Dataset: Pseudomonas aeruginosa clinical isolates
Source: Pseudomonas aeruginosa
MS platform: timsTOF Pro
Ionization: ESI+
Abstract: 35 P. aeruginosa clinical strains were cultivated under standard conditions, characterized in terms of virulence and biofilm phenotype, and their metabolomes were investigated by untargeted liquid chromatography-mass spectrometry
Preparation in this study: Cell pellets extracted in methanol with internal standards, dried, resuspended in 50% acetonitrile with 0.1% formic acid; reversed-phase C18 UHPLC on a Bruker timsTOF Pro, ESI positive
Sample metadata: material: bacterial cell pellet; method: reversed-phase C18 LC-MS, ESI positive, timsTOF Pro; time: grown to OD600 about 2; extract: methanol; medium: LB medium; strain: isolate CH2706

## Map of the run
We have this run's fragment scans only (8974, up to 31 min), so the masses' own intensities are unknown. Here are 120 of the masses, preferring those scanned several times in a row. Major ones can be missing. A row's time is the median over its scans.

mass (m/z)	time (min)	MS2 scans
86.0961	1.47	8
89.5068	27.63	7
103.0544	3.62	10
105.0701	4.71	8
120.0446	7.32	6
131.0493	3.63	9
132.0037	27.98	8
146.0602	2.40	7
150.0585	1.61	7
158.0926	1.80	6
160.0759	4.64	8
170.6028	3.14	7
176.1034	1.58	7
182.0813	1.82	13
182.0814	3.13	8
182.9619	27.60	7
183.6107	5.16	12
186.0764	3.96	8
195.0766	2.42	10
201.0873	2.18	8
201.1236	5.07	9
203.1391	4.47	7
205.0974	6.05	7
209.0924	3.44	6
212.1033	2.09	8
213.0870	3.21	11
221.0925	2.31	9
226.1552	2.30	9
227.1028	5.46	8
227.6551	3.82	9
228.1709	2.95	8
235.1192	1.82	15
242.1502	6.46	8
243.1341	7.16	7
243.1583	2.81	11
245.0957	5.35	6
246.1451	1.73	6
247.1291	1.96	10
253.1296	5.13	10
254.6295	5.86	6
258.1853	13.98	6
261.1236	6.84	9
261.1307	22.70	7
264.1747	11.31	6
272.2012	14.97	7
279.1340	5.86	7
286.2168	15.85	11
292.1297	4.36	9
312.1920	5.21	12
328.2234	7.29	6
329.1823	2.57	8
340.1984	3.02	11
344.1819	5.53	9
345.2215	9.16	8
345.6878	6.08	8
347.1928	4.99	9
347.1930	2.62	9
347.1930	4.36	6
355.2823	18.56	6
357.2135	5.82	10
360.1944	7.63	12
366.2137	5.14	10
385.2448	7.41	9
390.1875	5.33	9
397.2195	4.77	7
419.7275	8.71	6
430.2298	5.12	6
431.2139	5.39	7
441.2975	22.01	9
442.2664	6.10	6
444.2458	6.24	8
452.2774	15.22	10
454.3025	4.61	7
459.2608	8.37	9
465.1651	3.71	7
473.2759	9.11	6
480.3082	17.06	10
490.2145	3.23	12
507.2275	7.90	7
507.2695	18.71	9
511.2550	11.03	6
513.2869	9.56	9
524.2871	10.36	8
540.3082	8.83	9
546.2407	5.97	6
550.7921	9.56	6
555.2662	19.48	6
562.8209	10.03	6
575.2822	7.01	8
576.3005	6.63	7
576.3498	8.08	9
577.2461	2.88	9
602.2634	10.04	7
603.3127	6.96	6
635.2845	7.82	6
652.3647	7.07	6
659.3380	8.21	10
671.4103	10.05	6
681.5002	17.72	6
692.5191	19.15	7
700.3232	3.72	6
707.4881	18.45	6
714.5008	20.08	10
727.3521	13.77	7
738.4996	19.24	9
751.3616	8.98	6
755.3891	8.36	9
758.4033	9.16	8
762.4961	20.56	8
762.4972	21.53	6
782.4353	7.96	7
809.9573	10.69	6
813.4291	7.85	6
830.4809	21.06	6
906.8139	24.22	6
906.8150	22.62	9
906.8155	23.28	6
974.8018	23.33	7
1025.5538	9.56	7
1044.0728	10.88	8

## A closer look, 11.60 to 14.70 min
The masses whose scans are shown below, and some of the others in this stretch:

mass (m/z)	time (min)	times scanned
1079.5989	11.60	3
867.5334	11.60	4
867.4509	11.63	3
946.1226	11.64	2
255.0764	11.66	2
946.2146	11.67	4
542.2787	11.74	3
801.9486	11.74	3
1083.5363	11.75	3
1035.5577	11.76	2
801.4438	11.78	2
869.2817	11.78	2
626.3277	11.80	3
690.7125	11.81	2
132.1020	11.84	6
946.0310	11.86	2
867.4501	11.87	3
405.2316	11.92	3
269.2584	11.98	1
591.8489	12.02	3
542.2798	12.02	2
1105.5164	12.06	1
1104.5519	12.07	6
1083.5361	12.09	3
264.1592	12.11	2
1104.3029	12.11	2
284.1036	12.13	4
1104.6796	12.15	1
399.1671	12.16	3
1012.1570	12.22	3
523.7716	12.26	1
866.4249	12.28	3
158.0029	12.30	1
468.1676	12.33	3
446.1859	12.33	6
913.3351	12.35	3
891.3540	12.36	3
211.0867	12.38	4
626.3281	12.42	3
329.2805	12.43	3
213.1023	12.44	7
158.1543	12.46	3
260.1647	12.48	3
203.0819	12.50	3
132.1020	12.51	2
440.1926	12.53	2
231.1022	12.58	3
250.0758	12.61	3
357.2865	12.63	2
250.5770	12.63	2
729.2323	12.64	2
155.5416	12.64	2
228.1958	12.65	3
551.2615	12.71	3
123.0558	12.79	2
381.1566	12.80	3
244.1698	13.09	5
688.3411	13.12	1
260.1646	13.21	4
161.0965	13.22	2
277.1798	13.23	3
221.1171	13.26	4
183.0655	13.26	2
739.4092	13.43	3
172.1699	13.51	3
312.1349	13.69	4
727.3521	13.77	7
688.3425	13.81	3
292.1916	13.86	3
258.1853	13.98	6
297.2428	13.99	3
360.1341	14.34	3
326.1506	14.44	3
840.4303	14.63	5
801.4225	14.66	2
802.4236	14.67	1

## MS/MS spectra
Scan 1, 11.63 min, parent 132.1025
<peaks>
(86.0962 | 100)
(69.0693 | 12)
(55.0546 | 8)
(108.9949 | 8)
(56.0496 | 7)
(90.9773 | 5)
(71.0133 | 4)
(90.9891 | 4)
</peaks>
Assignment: [M+H]+ of C6H13NO2; probably Leucine, CC(C)CC(N)C(=O)O or a near isomer. Confidence 0.75. Likely class: Carboxylic acids and derivatives.
Fragment ions: 55.0546 C4H7+ (loss of C2H7NO2); 56.0496 C3H6N+ (loss of C3H8O2); 69.0693 C5H9+ (loss of CH5NO2); 71.0133 C3H3O2+; 86.0962 C5H12N+ (loss of CH2O2)
Chance of each structure for C6H13NO2 [M+H]+: Leucine, CC(C)CC(N)C(=O)O: 0.40; not listed: 0.60

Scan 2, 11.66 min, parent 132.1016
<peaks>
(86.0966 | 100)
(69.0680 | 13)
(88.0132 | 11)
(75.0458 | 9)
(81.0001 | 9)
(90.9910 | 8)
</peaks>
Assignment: [M+H]+ of C6H13NO2; probably Isoleucine, CCC(C)C(N)C(=O)O or a near isomer. Confidence 0.74. Likely class: Carboxylic acids and derivatives. A better scan would help confirm this.
Fragment ions: 86.0966 C5H12N+ (loss of CH2O2)

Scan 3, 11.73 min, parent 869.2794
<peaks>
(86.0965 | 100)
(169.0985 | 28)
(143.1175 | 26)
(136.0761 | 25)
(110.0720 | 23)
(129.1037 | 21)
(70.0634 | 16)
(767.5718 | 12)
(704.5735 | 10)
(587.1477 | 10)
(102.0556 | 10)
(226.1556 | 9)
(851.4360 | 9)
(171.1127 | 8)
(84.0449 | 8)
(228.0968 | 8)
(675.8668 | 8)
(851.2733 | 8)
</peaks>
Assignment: Fragments with one fitting formula: 171.1127 C8H15N2O2+, 136.0761 C8H10NO+, 102.0556 C4H8NO2+, 86.0965 C5H12N+, 84.0449 C4H6NO+. Commonly read as 136.0761 (tyrosine immonium), 86.0965 (leucine or isoleucine immonium), though other structures fit.

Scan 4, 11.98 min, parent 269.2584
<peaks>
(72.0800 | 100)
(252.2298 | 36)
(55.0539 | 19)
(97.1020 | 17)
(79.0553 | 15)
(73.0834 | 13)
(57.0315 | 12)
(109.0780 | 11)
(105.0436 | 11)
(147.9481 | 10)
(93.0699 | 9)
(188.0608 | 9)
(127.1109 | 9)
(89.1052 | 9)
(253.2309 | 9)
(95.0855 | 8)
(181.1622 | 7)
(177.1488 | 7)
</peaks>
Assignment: C16H33N2O+; most likely C16H32N2O as [M+H]+. No structure assigned. Confidence 0.88.
Fragment ions: 55.0539 C4H7+; 72.0800 C4H10N+; 79.0553 C6H7+; 93.0699 C7H9+; 95.0855 C7H11+; 97.1020 C7H13+; 127.1109 C8H15O+

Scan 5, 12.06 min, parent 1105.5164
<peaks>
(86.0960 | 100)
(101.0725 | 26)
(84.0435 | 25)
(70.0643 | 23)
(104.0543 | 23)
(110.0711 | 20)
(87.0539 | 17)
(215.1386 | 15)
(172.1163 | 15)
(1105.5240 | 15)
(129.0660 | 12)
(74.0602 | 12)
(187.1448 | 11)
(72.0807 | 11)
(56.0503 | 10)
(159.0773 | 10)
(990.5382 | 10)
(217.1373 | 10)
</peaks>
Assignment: Fragments with one fitting formula: 129.0660 C5H9N2O2+, 110.0711 C5H8N3+, 86.0960 C5H12N+, 74.0602 C3H8NO+, 72.0807 C4H10N+. Commonly read as 110.0711 (histidine immonium), 86.0960 (leucine or isoleucine immonium), though other structures fit.

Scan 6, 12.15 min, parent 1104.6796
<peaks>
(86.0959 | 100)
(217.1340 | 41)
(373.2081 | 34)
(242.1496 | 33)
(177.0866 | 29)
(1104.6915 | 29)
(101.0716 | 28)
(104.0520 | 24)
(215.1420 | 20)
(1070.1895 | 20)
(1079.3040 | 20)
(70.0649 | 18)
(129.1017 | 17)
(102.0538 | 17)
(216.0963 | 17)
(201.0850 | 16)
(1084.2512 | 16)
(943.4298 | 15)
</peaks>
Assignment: Fragments with one fitting formula: 101.0716 C4H9N2O+, 70.0649 C4H8N+. Commonly read as 70.0649 (proline immonium), though other structures fit.

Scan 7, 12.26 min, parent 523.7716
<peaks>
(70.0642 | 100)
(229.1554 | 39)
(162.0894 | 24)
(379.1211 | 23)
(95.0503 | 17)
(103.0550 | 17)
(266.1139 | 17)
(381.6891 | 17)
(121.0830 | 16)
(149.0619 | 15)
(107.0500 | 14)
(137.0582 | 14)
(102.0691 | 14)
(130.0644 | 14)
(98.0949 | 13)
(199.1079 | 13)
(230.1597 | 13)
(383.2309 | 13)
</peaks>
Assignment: Unassigned.

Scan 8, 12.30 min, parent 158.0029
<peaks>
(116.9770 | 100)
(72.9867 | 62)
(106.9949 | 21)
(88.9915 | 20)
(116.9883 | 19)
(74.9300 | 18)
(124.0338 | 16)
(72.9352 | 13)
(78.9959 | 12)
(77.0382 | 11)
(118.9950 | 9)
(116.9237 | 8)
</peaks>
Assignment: Reads as inorganic or metal-containing ion. Confidence 0.80.

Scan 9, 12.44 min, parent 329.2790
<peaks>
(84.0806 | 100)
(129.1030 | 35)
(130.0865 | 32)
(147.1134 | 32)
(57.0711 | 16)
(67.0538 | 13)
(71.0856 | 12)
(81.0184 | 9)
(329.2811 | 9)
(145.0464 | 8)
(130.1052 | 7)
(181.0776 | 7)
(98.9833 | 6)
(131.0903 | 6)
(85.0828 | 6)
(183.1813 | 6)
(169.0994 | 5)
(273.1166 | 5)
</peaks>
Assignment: Composition C18H37N2O3+; not identified further. Confidence 0.91. Likely class: Carboxylic acids and derivatives. A better scan would help confirm this.
Fragment ions: 67.0538 C5H7+; 71.0856 C5H11+; 84.0806 C5H10N+; 129.1030 C6H13N2O+; 130.0865 C6H12NO2+; 147.1134 C6H15N2O2+; 329.2811 C18H37N2O3+ precursor
Chance of each structure for C18H36N2O3 [M+H]+: Lauroyl Lysine, CCCCCCCCCCCC(=O)NCCCCC(N)C(=O)O: 0.26; Lys-C12:0, CCCCCCCCCCCC(=O)NC(CCCCN)C(=O)O: 0.07; not listed: 0.67

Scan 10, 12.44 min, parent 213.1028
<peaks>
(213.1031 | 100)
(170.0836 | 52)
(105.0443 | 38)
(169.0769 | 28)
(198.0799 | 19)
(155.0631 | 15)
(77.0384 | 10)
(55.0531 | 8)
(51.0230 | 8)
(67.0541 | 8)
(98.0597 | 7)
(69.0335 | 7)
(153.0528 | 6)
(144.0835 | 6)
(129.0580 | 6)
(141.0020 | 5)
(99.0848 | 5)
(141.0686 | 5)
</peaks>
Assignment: C13H13N2O+; most likely C13H12N2O as [M+H]+. No structure assigned. Confidence 0.87.
Fragment ions: 51.0230 C4H3+; 67.0541 C5H7+; 69.0335 C4H5O+; 77.0384 C6H5+; 98.0597 C5H8NO+; 105.0443 C6H5N2+; 129.0580 C9H7N+•; 169.0769 C11H9N2+ (loss of C2H4O); 170.0836 C11H10N2+•; 198.0799 C12H10N2O+•; 213.1031 C13H13N2O+ precursor
Chance of each structure for C13H12N2O [M+H]+: Harmine, COc1ccc2c(c1)[nH]c1c(C)nccc12: 0.29; 6-Methoxyharman, COc1ccc2[nH]c3c(C)nccc3c2c1: 0.11; 7-methoxy-1-methyl-2H-pyrido[3,4-b]indole, COc1ccc2c3cc[nH]c(C)c-3nc2c1: 0.03; not listed: 0.57

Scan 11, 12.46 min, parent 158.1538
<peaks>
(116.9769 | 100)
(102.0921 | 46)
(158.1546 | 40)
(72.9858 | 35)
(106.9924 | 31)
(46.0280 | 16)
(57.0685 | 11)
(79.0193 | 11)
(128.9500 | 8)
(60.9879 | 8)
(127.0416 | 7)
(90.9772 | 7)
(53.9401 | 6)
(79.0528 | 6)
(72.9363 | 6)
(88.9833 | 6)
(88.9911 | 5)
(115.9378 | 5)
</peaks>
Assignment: C9H20NO+; most likely C9H19NO as [M+H]+. No structure assigned. Some main peaks are unassigned, so the spectrum may be mixed.

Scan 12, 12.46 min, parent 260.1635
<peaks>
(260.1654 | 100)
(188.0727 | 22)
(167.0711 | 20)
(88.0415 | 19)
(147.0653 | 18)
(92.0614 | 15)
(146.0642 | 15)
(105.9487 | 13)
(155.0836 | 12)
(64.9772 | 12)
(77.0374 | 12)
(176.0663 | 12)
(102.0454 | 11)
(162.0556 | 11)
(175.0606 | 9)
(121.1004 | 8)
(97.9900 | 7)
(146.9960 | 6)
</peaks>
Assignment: Composition C16H22NO2+; not identified further. A better scan would help confirm this.

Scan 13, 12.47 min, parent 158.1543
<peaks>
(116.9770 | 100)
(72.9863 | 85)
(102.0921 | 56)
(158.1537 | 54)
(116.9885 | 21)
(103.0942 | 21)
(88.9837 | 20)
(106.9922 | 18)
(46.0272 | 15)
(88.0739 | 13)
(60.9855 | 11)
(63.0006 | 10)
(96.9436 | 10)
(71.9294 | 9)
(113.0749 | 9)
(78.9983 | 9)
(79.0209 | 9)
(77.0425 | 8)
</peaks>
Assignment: C9H20NO+; most likely C9H19NO as [M+H]+. No structure assigned. Some main peaks are unassigned, so the spectrum may be mixed.

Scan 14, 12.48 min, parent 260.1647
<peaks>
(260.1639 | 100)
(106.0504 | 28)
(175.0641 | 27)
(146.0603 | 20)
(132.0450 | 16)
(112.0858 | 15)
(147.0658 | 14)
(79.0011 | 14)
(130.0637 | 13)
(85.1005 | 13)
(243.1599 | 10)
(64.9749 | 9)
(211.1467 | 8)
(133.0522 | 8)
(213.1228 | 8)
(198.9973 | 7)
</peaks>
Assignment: Best ion formula, uncertain: C16H22NO2+.

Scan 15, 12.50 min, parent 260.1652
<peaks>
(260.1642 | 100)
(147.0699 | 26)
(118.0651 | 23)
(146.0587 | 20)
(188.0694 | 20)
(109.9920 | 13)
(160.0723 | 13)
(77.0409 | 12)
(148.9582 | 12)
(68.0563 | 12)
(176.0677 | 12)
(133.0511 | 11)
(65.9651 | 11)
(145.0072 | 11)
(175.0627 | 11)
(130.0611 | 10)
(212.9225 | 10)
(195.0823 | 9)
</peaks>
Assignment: Composition C16H22NO2+; not identified further. A better scan would help confirm this.

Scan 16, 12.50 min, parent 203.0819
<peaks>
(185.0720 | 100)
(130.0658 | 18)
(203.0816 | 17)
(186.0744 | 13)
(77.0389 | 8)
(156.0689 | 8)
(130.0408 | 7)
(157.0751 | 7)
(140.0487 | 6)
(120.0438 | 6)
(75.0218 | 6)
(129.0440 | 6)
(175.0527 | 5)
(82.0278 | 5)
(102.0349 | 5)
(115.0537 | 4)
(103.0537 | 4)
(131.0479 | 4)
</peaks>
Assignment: Tentatively Vasicinone, O=c1c2ccccc2nc2n1CCC2O (C11H10N2O2, [M+H]+). Confidence 0.64. Likely class: Diazanaphthalenes.
Fragment ions: 77.0389 C6H5+; 102.0349 C7H4N+; 103.0537 C8H7+; 115.0537 C9H7+ (loss of C2H4N2O2); 120.0438 C7H6NO+ (loss of C4H5NO); 129.0440 C8H5N2+ (loss of C3H6O2); 130.0658 C9H8N+ (loss of C2H3NO2); 140.0487 C10H6N+ (loss of CH5NO2); 185.0720 C11H9N2O+ (loss of H2O); 203.0816 C11H11N2O2+ precursor
Chance of each structure for C11H10N2O2 [M+H]+: Vasicinone, O=c1c2ccccc2nc2n1CCC2O: 0.64; not listed: 0.36

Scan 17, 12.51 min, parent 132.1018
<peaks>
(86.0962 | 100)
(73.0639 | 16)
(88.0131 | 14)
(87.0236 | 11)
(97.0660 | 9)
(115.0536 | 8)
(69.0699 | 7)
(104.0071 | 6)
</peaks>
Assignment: [M+H]+ of C6H13NO2; a weak lead is Leucine, CC(C)CC(N)C(=O)O or something close to it. Confidence 0.58. Likely class: Carboxylic acids and derivatives. A better scan would help confirm this.
Fragment ions: 69.0699 C5H9+ (loss of CH5NO2); 86.0962 C5H12N+ (loss of CH2O2)

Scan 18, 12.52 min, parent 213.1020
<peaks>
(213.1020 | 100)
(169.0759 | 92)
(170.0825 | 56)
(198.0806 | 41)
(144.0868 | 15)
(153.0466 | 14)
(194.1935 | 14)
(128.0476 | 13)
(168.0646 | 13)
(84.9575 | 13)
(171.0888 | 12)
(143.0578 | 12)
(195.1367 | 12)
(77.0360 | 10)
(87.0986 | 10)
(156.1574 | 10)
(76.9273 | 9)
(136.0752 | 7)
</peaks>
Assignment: C13H13N2O+; most likely C13H12N2O as [M+H]+. No structure assigned.

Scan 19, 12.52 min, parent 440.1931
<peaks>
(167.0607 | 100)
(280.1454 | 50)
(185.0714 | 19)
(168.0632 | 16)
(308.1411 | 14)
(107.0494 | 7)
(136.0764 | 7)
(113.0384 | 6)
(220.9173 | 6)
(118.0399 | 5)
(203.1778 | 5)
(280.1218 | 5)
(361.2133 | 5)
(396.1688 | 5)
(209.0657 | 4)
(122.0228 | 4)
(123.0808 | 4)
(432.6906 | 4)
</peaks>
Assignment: Best ion formula, uncertain: C22H26N5O5+. A better scan would help confirm this. Confidence 0.69.
Fragment ions: 107.0494 C7H7O+; 113.0384 C9H5+; 118.0399 C6H4N3+; 123.0808 C8H11O+; 136.0764 C8H10NO+; 167.0607 C11H7N2+; 185.0714 C11H9N2O+; 280.1454 C17H18N3O+

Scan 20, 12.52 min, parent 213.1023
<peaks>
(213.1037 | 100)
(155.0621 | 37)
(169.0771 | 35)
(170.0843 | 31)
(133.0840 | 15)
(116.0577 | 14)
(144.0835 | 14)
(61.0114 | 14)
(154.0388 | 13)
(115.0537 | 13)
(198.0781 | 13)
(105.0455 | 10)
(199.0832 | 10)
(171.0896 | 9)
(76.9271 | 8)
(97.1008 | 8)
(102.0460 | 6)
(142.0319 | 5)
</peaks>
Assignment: Composition C13H13N2O+; not identified further.

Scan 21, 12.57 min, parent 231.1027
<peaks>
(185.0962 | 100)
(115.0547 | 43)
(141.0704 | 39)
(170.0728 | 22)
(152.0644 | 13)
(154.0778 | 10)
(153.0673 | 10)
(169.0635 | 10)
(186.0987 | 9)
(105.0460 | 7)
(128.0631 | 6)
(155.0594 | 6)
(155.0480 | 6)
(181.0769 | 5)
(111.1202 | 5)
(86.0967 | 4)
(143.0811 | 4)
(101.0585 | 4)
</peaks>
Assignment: Fragments with one fitting formula: 141.0704 C11H9+, 115.0547 C9H7+.

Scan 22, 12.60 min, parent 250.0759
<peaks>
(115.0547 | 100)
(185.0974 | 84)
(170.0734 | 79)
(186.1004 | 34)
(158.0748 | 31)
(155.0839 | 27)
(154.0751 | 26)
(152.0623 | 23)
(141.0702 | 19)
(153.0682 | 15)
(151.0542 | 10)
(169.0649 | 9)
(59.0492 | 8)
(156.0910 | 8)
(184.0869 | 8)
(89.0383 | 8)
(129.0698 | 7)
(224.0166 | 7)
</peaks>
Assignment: Fragments with one fitting formula: 141.0702 C11H9+, 129.0698 C10H9+, 115.0547 C9H7+, 59.0492 C3H7O+.

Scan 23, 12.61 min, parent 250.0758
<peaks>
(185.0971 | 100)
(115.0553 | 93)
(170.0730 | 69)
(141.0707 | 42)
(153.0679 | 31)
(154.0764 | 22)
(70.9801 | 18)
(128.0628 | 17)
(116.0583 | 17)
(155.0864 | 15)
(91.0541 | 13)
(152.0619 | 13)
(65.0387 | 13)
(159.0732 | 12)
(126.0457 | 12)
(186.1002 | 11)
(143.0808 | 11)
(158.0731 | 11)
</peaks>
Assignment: Fragments with one fitting formula: 91.0541 C7H7+, 65.0387 C5H5+.

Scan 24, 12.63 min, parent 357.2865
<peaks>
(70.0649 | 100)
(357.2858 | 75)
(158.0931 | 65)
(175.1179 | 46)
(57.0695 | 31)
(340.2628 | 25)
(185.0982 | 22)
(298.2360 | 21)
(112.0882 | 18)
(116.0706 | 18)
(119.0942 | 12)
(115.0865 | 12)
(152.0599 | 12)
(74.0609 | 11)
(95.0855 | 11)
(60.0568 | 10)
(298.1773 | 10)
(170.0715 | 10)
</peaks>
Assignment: [M+H]+ of C18H36N4O3; a weak lead is Arg-C12:0, CCCCCCCCCCCC(=O)NC(CCCNC(=N)N)C(=O)O or something close to it. Confidence 0.52. Likely class: Carboxylic acids and derivatives.
Fragment ions: 57.0695 C4H9+; 70.0649 C4H8N+; 74.0609 C3H8NO+; 95.0855 C7H11+; 115.0865 C5H11N2O+; 116.0706 C5H10NO2+; 158.0931 C6H12N3O2+; 357.2858 C18H37N4O3+ precursor

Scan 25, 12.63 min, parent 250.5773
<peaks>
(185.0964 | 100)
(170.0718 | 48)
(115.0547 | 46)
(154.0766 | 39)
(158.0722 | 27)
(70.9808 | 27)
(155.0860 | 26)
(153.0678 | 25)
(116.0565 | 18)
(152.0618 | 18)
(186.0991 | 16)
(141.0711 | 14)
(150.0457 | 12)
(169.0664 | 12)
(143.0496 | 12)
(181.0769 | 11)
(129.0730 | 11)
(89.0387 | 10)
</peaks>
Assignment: No annotation.

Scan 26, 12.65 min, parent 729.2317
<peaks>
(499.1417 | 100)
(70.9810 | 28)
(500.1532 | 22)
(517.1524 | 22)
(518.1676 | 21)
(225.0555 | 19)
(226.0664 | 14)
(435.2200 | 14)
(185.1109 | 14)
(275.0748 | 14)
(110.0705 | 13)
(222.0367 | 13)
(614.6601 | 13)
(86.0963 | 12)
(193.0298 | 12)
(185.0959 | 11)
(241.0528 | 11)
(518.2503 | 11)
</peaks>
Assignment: Fragments with one fitting formula: 86.0963 C5H12N+.

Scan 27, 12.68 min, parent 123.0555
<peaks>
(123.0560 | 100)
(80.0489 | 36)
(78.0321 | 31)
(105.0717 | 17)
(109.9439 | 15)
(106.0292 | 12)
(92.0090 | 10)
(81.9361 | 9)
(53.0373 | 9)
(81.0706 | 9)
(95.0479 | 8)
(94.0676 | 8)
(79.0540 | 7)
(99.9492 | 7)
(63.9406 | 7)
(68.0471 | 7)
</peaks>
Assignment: [M+H]+ of C6H6N2O, probably Nicotinamide, NC(=O)c1cccnc1.

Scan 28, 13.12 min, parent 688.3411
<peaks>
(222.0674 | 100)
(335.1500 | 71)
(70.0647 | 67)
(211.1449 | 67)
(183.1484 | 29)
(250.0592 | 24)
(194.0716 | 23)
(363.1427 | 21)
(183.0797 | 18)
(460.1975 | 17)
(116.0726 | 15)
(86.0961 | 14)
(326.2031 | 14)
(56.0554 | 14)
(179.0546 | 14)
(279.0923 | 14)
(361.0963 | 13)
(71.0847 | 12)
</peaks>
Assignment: Fragments with one fitting formula: 86.0961 C5H12N+, 70.0647 C4H8N+. Commonly read as 70.0647 (proline immonium), though other structures fit.

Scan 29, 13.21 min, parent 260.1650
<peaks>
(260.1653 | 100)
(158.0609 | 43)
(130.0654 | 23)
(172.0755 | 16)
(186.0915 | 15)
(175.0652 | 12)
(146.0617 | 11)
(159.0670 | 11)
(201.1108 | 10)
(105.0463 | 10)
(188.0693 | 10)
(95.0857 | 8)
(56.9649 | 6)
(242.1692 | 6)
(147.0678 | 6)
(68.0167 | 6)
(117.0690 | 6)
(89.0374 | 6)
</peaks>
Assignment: C16H22NO2+; most likely C16H21NO2 as [M+H]+. No structure assigned.

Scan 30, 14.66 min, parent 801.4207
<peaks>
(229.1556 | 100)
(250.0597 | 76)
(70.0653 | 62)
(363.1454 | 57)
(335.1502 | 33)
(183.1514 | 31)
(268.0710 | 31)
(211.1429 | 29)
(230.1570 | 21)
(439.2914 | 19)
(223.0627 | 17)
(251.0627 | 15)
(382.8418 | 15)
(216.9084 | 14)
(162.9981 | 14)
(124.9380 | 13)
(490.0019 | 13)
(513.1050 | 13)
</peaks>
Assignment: Fragments with one fitting formula: 70.0653 C4H8N+. Commonly read as 70.0653 (proline immonium), though other structures fit.

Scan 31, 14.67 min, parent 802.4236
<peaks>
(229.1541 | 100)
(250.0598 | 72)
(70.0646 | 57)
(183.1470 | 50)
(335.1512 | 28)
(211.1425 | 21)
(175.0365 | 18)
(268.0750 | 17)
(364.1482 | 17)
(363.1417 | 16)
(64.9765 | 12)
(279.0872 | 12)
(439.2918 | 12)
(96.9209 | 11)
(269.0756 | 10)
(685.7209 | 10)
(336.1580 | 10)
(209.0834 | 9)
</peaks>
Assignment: Fragments with one fitting formula: 70.0646 C4H8N+. Commonly read as 70.0646 (proline immonium), though other structures fit.

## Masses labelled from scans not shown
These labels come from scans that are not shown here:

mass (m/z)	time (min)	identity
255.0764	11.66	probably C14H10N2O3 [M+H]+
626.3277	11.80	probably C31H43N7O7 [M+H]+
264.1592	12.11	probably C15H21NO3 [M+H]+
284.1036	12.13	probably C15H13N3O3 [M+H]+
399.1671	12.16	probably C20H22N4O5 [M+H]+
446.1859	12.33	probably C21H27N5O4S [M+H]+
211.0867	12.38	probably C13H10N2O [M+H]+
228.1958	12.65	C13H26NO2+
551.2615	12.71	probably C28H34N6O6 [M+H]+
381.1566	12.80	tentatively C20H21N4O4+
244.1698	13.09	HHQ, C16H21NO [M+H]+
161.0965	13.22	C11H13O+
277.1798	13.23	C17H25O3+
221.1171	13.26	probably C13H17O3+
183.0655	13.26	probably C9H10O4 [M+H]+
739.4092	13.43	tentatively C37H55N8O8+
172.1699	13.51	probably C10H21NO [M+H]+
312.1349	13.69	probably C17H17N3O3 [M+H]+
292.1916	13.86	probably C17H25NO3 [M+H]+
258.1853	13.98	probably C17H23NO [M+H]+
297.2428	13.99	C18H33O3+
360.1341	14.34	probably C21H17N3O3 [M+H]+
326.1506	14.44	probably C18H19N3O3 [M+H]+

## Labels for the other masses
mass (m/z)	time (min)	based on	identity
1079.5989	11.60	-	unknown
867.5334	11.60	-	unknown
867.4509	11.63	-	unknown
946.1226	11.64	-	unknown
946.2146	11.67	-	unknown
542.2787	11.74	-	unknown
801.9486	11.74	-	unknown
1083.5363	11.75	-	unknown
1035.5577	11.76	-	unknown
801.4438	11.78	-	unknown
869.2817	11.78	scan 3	unknown
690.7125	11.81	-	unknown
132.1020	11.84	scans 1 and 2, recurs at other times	likely Leucine or an isomer, C6H13NO2 [M+H]+ (perhaps background, or a peak's tail)
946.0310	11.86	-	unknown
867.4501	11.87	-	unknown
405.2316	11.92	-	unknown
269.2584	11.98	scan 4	probably C16H32N2O [M+H]+
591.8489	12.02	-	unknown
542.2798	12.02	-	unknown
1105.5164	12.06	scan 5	unknown
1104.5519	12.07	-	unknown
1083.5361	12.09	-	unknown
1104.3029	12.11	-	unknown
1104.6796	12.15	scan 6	unknown
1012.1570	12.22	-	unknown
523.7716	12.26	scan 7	unknown
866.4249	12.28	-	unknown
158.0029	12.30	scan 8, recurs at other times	probably an inorganic or metal-containing ion (perhaps background, or a peak's tail)
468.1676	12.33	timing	probably [M+Na]+ of the molecule that gives 446.1859 (C21H27N5O4S)
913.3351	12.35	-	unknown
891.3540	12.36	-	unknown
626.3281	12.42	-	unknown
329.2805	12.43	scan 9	probably C18H37N2O3+
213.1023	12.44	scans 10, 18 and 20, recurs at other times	probably C13H12N2O [M+H]+ (perhaps background, or a peak's tail)
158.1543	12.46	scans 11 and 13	probably C9H19NO [M+H]+ (the spectrum may be mixed)
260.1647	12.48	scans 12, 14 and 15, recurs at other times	probably C16H22NO2+ (perhaps background, or a peak's tail)
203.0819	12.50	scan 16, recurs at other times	tentatively Vasicinone, C11H10N2O2 [M+H]+ (perhaps background, or a peak's tail)
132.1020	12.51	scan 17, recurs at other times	tentatively Leucine or an isomer, C6H13NO2 [M+H]+ (perhaps background, or a peak's tail)
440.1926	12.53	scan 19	tentatively C22H26N5O5+
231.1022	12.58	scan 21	unknown
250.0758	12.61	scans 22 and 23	unknown
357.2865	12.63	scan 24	tentatively Arg-C12:0 or an isomer, C18H36N4O3 [M+H]+
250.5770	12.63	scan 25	unknown
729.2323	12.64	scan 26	unknown
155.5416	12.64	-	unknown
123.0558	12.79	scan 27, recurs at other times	likely Nicotinamide, C6H6N2O [M+H]+ (perhaps background, or a peak's tail)
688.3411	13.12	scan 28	unknown
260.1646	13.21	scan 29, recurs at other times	probably C16H21NO2 [M+H]+ (perhaps background, or a peak's tail)
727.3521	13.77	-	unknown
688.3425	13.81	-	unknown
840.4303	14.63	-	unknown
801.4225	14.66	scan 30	unknown
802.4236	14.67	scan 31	unknown

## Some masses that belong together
- At 12.33 min, 2 masses probably come from one molecule, C21H27N5O4S: 446.1859 [M+H]+ and 468.1676 [M+Na]+.